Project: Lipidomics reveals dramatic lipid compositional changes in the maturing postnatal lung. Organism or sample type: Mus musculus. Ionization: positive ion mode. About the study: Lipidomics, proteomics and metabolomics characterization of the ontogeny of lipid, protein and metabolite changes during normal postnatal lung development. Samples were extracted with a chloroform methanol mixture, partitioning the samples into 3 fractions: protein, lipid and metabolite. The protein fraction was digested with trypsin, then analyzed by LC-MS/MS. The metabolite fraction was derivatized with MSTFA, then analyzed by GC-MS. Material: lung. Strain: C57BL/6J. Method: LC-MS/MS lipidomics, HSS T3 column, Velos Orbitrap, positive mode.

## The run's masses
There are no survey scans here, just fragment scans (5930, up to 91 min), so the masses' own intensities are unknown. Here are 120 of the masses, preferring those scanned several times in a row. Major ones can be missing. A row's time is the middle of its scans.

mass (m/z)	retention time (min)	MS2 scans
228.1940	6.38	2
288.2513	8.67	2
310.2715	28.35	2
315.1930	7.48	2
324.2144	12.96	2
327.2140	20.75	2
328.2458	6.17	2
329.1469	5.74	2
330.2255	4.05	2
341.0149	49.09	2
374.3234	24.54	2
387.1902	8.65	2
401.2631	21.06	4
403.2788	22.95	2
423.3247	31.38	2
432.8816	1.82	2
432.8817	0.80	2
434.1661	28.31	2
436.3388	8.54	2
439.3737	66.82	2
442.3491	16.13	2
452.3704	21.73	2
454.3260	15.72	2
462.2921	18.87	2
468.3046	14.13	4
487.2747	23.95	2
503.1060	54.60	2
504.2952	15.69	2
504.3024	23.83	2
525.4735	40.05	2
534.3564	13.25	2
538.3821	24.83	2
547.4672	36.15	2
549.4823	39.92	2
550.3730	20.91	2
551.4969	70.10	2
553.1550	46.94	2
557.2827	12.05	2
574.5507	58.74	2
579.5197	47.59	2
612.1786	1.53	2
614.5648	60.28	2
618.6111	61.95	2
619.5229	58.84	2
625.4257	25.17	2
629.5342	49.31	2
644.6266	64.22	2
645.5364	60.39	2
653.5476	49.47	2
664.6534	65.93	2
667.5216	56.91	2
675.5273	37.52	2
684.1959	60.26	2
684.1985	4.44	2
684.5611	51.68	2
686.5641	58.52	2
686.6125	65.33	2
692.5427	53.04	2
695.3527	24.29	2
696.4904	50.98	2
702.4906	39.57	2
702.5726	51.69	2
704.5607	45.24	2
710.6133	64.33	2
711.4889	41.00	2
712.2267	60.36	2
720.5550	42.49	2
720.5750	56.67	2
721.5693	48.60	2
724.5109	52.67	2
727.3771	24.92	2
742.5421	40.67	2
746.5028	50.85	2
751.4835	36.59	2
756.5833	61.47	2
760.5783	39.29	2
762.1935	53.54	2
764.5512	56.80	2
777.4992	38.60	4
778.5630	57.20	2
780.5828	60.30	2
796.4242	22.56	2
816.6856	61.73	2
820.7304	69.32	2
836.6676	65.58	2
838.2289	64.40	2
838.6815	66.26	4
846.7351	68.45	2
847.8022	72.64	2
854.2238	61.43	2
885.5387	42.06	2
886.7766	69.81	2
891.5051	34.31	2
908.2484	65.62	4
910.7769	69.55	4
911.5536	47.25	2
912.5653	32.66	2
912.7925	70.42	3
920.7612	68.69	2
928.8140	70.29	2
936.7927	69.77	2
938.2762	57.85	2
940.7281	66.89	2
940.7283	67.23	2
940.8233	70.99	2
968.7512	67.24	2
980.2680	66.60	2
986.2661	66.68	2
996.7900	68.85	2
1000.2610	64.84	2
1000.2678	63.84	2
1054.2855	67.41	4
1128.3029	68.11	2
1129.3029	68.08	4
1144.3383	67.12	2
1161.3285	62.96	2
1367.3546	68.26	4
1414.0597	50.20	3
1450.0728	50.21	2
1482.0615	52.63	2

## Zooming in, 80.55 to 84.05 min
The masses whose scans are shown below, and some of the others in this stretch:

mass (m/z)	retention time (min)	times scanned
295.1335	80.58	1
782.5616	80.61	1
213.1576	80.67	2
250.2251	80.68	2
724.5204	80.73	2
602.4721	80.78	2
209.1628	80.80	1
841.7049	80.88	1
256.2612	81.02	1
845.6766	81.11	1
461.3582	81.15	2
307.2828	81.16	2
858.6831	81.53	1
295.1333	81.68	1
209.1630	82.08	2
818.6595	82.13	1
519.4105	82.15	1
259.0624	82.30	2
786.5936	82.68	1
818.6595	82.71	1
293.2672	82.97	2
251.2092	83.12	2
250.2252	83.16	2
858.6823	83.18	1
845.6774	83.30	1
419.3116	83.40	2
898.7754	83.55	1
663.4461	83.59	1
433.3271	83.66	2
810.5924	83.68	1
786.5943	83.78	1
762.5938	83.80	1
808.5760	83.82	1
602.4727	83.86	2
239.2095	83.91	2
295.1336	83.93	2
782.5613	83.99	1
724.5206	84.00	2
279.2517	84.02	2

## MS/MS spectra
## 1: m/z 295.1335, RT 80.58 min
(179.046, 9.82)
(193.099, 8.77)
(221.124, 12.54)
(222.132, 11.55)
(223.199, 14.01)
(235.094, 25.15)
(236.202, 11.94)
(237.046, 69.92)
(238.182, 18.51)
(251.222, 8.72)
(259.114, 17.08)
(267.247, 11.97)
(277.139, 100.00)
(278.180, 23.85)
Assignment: Likely siloxane background ion. This scan alone may not settle the call. Confidence 0.93.

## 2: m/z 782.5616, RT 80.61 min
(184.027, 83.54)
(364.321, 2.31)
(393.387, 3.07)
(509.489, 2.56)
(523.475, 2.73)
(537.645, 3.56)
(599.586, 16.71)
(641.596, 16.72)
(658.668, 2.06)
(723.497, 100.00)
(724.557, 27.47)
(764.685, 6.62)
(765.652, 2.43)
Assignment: Best ion formula, uncertain: C44H81NO8P+. This scan alone may not settle the call. Confidence 0.70.
Peak assignments: m/z 724.557 C42H79NO6P+ loss of C2H2O2; m/z 184.027 C8H9O3P+•

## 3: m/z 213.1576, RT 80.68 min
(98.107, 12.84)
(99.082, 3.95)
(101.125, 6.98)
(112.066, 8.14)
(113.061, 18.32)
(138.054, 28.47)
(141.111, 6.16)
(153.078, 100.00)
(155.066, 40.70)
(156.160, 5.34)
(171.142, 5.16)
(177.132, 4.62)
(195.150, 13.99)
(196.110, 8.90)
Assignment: The ion is C11H21N2O2+. This scan alone may not settle the call.

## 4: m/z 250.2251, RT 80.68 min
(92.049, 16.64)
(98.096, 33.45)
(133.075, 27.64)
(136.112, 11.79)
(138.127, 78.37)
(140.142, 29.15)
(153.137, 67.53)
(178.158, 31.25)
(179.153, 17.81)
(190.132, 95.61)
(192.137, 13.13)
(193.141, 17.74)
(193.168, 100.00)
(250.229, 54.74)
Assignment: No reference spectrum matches. No confident formula. Low-mass fragments fit 153.137 C9H17N2+, 140.142 C9H18N+, 138.127 C9H16N+, 98.096 C6H12N+.

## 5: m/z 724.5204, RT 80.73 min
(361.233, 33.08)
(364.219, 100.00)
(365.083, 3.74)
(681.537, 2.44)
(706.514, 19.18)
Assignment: The ion is C41H75NO7P+. This scan alone may not settle the call.

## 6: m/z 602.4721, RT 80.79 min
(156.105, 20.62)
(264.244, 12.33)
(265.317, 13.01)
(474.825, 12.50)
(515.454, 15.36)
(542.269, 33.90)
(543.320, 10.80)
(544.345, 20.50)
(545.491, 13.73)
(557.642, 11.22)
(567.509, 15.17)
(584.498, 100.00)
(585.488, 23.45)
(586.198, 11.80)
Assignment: Best ion formula, uncertain: C37H64NO5+. This scan alone may not settle the call.

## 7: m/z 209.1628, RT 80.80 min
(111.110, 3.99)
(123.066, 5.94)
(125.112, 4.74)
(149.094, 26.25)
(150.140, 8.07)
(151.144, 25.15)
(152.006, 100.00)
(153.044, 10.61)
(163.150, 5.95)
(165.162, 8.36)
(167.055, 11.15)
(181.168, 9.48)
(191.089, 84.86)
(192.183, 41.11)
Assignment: The ion is C12H21N2O+. This scan alone may not settle the call. Much of the strong signal is not assigned to this ion.

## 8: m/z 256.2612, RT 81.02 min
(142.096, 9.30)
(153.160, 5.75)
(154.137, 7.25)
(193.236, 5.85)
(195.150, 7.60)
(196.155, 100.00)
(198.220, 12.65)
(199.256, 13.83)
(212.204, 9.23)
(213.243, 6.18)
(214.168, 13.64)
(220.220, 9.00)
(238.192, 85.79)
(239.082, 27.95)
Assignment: Best ion formula, uncertain: C16H34NO+. Much of the strong signal is not assigned to this ion.

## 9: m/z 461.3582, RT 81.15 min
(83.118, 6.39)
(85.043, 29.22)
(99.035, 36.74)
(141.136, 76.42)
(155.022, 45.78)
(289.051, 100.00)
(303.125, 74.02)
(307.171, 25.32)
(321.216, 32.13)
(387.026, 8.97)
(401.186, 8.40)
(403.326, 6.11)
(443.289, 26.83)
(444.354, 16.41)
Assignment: Best ion formula, uncertain: C29H49O4+. This scan alone may not settle the call. Much of the strong signal is not assigned to this ion.

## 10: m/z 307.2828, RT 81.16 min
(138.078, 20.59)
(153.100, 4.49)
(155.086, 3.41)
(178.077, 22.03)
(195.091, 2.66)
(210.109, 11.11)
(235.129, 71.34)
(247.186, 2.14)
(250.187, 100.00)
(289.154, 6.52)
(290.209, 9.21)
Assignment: The ion is C18H35N4+. This scan alone may not settle the call. Much of the strong signal is not assigned to this ion.

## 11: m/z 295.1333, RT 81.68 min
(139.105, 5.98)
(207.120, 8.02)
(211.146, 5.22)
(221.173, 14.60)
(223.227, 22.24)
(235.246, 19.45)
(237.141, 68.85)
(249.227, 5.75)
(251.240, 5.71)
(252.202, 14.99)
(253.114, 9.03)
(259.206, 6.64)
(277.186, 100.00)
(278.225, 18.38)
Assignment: Likely siloxane background ion. This scan alone may not settle the call. Confidence 0.93.

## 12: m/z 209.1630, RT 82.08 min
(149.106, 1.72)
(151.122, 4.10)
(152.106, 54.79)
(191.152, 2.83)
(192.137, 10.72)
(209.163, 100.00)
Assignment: C12H21N2O+; most likely C12H20N2O as [M+H]+. No structure assigned. Confidence 0.88.
Peak assignments: m/z 209.163 C12H21N2O+ (precursor); m/z 192.137 C12H18NO+ loss of NH3; m/z 191.152 C12H19N2+ loss of H2O; m/z 152.106 C9H14NO+ loss of C3H7N; m/z 151.122 C9H15N2+ loss of C3H6O

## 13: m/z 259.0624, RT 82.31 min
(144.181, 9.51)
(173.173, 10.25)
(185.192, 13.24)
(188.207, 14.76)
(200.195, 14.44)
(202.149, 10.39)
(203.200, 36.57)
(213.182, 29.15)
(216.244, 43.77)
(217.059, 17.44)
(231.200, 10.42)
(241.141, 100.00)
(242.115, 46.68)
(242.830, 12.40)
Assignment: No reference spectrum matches. No confident formula.

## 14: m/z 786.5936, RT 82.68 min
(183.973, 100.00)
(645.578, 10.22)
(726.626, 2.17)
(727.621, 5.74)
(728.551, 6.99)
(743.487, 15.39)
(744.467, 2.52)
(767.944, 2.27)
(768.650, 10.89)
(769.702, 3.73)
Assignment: Best ion formula, uncertain: C44H85NO8P+. Much of the strong signal is not assigned to this ion.

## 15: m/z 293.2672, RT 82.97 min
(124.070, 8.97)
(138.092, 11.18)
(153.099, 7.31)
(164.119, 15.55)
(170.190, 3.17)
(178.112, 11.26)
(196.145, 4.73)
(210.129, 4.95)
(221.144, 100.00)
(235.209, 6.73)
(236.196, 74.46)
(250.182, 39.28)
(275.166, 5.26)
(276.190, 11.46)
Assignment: The ion is C17H33N4+. This scan alone may not settle the call. Much of the strong signal is not assigned to this ion.

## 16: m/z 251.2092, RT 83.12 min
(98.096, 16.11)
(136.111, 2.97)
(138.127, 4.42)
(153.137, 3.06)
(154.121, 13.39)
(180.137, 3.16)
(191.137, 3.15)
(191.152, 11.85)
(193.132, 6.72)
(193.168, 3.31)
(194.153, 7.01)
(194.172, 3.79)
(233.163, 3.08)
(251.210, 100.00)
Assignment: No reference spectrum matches. Candidate ion formulas, none certain: C15H27N2O+ 0.90. If right, neutral C15H26N2O, [M+H]+. Under C15H27N2O+: fragments: 194.153 C12H20NO+, 193.168 C12H21N2+, 193.132 C11H17N2O+, 191.152 C12H19N2+, 180.137 C11H18NO+, 154.121 C9H16NO+, 153.137 C9H17N2+, 138.127 C9H16N+, 136.111 C9H14N+, 98.096 C6H12N+.

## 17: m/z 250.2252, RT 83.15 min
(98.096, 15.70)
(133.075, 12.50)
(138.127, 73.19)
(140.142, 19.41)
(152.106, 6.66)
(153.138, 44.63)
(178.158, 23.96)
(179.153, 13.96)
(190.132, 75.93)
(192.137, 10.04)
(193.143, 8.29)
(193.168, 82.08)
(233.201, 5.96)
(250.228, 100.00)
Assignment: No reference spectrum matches. No confident formula. Low-mass fragments fit 153.138 C9H17N2+, 140.142 C9H18N+, 138.127 C9H16N+, 98.096 C6H12N+.

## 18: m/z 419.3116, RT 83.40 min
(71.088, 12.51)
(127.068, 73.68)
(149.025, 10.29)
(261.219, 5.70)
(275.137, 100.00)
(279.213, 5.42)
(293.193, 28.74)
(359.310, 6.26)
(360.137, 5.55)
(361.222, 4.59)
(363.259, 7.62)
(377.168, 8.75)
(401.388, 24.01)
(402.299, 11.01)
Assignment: Best ion formula, uncertain: C26H43O4+. Much of the strong signal is not assigned to this ion.

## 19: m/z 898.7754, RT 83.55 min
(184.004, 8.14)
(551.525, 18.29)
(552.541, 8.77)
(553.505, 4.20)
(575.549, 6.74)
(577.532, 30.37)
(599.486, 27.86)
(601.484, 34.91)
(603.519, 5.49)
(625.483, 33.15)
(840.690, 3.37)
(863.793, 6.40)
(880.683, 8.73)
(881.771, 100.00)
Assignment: Best ion formula, uncertain: C55H105NNaO6+. Another ion of the same compound would help confirm this. Confidence 0.80.
Peak assignments: m/z 881.771 C55H104NNaO5+•; m/z 599.486 C36H66NNaO4+•

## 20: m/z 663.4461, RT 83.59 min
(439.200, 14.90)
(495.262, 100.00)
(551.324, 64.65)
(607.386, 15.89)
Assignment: [M+H]+ of C42H63O4P; probably Tris(2,4-di-tert-butylphenyl)phosphate, CC(C)(C)c1ccc(OP(=O)(Oc2ccc(C(C)(C)C)cc2C(C)(C)C)Oc2ccc(C(C)(C)C)cc2C(C)(C)C)c(C(C)(C)C)c1 or a near isomer. Confidence 0.75. Class: Organic phosphoric acids and derivatives.
Peak assignments: m/z 607.386 C38H56O4P+ loss of C4H8; m/z 551.324 C34H48O4P+; m/z 495.262 C30H40O4P+; m/z 439.200 C26H32O4P+
Ranked candidates for C42H63O4P [M+H]+: Tris(2,4-di-tert-butylphenyl)phosphate, CC(C)(C)c1ccc(OP(=O)(Oc2ccc(C(C)(C)C)cc2C(C)(C)C)Oc2ccc(C(C)(C)C)cc2C(C)(C)C)c(C(C)(C)C)c1 (0.40); tris(3,5-ditert-butylphenyl) phosphate, CC(C)(C)c1cc(OP(=O)(Oc2cc(C(C)(C)C)cc(C(C)(C)C)c2)Oc2cc(C(C)(C)C)cc(C(C)(C)C)c2)cc(C(C)(C)C)c1 (0.04); none of these (0.56)

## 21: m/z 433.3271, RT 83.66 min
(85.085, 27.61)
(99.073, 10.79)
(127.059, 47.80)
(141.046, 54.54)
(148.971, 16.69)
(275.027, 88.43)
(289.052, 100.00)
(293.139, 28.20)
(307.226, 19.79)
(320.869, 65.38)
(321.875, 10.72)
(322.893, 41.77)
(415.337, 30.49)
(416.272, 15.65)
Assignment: Best ion formula, uncertain: C27H45O4+. Much of the strong signal is not assigned to this ion.

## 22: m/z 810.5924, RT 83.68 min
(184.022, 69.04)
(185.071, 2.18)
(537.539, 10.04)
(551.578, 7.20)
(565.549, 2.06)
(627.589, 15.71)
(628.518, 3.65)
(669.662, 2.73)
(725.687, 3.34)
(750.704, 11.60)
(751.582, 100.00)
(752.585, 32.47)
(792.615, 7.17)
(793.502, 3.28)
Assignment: Best ion formula, uncertain: C46H85NO8P+. This scan alone may not settle the call.

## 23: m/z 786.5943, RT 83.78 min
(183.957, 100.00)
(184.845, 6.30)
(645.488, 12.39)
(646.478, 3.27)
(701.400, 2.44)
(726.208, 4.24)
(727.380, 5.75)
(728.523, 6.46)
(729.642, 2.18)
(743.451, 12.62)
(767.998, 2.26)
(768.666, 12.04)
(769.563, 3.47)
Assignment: Best ion formula, uncertain: C44H85NO8P+. This scan alone may not settle the call.

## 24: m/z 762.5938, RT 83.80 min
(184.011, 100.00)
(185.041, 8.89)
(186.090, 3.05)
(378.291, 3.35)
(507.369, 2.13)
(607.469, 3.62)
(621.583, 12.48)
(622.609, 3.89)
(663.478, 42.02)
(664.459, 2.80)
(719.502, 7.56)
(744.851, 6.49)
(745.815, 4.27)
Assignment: Best ion formula, uncertain: C42H85NO8P+.

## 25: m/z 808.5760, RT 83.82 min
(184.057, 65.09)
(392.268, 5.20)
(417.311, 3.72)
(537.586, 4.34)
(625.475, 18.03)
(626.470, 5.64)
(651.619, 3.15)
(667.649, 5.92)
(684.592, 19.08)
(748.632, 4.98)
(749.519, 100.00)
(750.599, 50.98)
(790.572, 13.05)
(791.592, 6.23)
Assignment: Best ion formula, uncertain: C44H84NNaO8P+. Another ion of the same compound would help confirm this.

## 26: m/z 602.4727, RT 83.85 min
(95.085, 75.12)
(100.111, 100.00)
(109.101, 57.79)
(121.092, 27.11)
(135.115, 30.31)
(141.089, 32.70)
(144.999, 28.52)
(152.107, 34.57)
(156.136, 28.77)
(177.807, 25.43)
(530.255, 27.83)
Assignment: Best ion formula, uncertain: C37H64NO5+. Confidence 0.72.
Peak assignments: m/z 141.089 C8H13O2+; m/z 135.115 C10H15+; m/z 109.101 C8H13+; m/z 100.111 C6H14N+; m/z 95.085 C7H11+
Ranked candidates for C37H63NO5 [M+H]+: COC1CC23COCC(C)(C1OCC(C)(N)C(C)C)C2CCC1C3=CCC2(C)C(C(=O)O)C(C)(C(C)C(C)C)CCC12C (0.22); CCC(N)(CC)COC1C(OC)CC23COCC1(C)C2CCC1C3=CCC2(C)C(C(=O)O)C(C)(C(C)C(C)C)CCC12C (0.05); COC1CC23COCC(C)(C1OCC(N)C(C)(C)C)C2CCC1C3=CCC2(C)C(C(=O)O)C(C)(C(C)C(C)C)CCC12C (0.04); none of these (0.69)

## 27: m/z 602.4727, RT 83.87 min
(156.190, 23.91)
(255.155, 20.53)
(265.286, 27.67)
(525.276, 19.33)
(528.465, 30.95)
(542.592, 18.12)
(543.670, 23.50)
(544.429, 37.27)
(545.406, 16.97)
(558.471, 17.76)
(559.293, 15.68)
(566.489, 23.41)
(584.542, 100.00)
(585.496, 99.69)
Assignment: Best ion formula, uncertain: C37H64NO5+. This scan alone may not settle the call. Much of the strong signal is not assigned to this ion.

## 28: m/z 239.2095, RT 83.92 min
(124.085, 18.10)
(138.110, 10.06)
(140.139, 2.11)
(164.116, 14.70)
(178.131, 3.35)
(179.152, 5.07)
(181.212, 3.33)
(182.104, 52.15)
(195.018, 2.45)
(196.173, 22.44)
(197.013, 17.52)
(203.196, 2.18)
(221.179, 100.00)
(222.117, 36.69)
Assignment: The ion is C14H27N2O+. This scan alone may not settle the call. Much of the strong signal is not assigned to this ion.

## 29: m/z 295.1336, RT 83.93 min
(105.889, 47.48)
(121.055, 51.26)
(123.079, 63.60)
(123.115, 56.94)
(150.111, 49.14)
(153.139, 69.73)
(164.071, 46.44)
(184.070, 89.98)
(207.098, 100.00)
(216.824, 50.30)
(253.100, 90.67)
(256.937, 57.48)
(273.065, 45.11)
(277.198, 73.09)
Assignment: Likely siloxane background ion. This scan alone may not settle the call. Confidence 0.93.

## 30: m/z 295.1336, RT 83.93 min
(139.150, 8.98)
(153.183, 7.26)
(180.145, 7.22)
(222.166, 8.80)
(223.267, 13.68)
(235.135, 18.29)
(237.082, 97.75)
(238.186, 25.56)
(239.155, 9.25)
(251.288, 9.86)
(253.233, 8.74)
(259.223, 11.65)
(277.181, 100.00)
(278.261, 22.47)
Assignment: Likely siloxane background ion. This scan alone may not settle the call. Confidence 0.93.

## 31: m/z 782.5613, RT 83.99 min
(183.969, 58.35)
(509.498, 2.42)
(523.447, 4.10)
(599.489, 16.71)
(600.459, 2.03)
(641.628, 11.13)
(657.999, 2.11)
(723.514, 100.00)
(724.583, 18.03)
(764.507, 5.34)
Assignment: A weak lead: PC 34:1, C42H82NO8P, [M+Na]+. This scan alone may not settle the call. Confidence 0.68.

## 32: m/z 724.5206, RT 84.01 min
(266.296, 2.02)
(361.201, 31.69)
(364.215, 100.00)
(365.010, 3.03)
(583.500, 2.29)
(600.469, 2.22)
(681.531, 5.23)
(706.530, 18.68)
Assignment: A weak lead: PE O-36:5, C41H74NO7P, [M+H]+. Confidence 0.61.
Peak assignments: m/z 361.201 C24H27NO2+•

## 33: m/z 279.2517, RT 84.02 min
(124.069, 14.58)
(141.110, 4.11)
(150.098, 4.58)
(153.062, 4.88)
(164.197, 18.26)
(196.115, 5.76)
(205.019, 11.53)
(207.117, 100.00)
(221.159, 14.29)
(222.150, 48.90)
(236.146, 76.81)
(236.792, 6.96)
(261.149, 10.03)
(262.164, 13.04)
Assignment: Best ion formula, uncertain: C16H31N4+. This scan alone may not settle the call. Much of the strong signal is not assigned to this ion.

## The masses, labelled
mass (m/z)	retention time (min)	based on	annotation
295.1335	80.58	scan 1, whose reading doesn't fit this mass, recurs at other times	unassigned (perhaps background, or a peak's tail)
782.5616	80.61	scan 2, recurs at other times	tentatively C44H81NO8P+ (perhaps background, or a peak's tail)
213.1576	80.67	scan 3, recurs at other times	probably C11H21N2O2+ (perhaps background, or a peak's tail)
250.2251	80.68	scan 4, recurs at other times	unassigned (perhaps background, or a peak's tail)
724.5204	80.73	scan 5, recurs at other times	probably C41H75NO7P+ (perhaps background, or a peak's tail)
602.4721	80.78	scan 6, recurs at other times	tentatively C37H64NO5+ (perhaps background, or a peak's tail)
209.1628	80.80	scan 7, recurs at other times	probably C12H21N2O+ (the spectrum may be mixed) (perhaps background, or a peak's tail)
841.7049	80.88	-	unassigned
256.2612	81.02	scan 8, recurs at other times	tentatively C16H34NO+ (the spectrum may be mixed) (perhaps background, or a peak's tail)
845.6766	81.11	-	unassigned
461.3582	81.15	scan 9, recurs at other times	tentatively C29H49O4+ (the spectrum may be mixed) (perhaps background, or a peak's tail)
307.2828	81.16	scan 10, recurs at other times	probably C18H35N4+ (the spectrum may be mixed) (perhaps background, or a peak's tail)
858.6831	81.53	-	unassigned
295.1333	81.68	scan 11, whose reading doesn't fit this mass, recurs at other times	unassigned (perhaps background, or a peak's tail)
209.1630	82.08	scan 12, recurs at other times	probably C12H20N2O [M+H]+ (perhaps background, or a peak's tail)
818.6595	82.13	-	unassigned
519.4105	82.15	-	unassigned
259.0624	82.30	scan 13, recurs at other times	unassigned (perhaps background, or a peak's tail)
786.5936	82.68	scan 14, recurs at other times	tentatively C44H85NO8P+ (the spectrum may be mixed) (perhaps background, or a peak's tail)
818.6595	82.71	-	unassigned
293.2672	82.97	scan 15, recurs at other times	probably C17H33N4+ (the spectrum may be mixed) (perhaps background, or a peak's tail)
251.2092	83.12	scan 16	unassigned
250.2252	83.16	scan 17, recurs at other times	unassigned (perhaps background, or a peak's tail)
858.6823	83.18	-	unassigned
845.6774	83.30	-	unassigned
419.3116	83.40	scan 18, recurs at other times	tentatively C26H43O4+ (the spectrum may be mixed) (perhaps background, or a peak's tail)
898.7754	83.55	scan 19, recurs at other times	tentatively C55H105NNaO6+ (perhaps background, or a peak's tail)
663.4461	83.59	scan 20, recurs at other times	likely Tris(2,4-di-tert-butylphenyl)phosphate or an isomer, C42H63O4P [M+H]+, usually a lab contaminant (perhaps background, or a peak's tail)
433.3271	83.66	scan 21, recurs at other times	tentatively C27H45O4+ (the spectrum may be mixed) (perhaps background, or a peak's tail)
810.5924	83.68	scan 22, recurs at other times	tentatively C46H85NO8P+ (perhaps background, or a peak's tail)
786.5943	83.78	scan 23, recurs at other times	tentatively C44H85NO8P+ (perhaps background, or a peak's tail)
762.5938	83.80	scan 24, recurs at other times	tentatively C42H85NO8P+ (perhaps background, or a peak's tail)
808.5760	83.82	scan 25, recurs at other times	tentatively C44H84NNaO8P+ (perhaps background, or a peak's tail)
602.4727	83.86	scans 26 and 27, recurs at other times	tentatively C37H64NO5+ (perhaps background, or a peak's tail)
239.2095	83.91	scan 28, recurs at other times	probably C14H27N2O+ (the spectrum may be mixed) (perhaps background, or a peak's tail)
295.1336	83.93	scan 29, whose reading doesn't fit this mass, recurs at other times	unassigned (perhaps background, or a peak's tail)
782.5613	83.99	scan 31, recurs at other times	tentatively PC 34:1, C42H82NO8P [M+Na]+ (perhaps background, or a peak's tail)
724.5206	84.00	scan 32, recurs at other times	tentatively PE O-36:5, C41H74NO7P [M+H]+ (perhaps background, or a peak's tail)
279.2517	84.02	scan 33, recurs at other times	tentatively C16H31N4+ (the spectrum may be mixed) (perhaps background, or a peak's tail)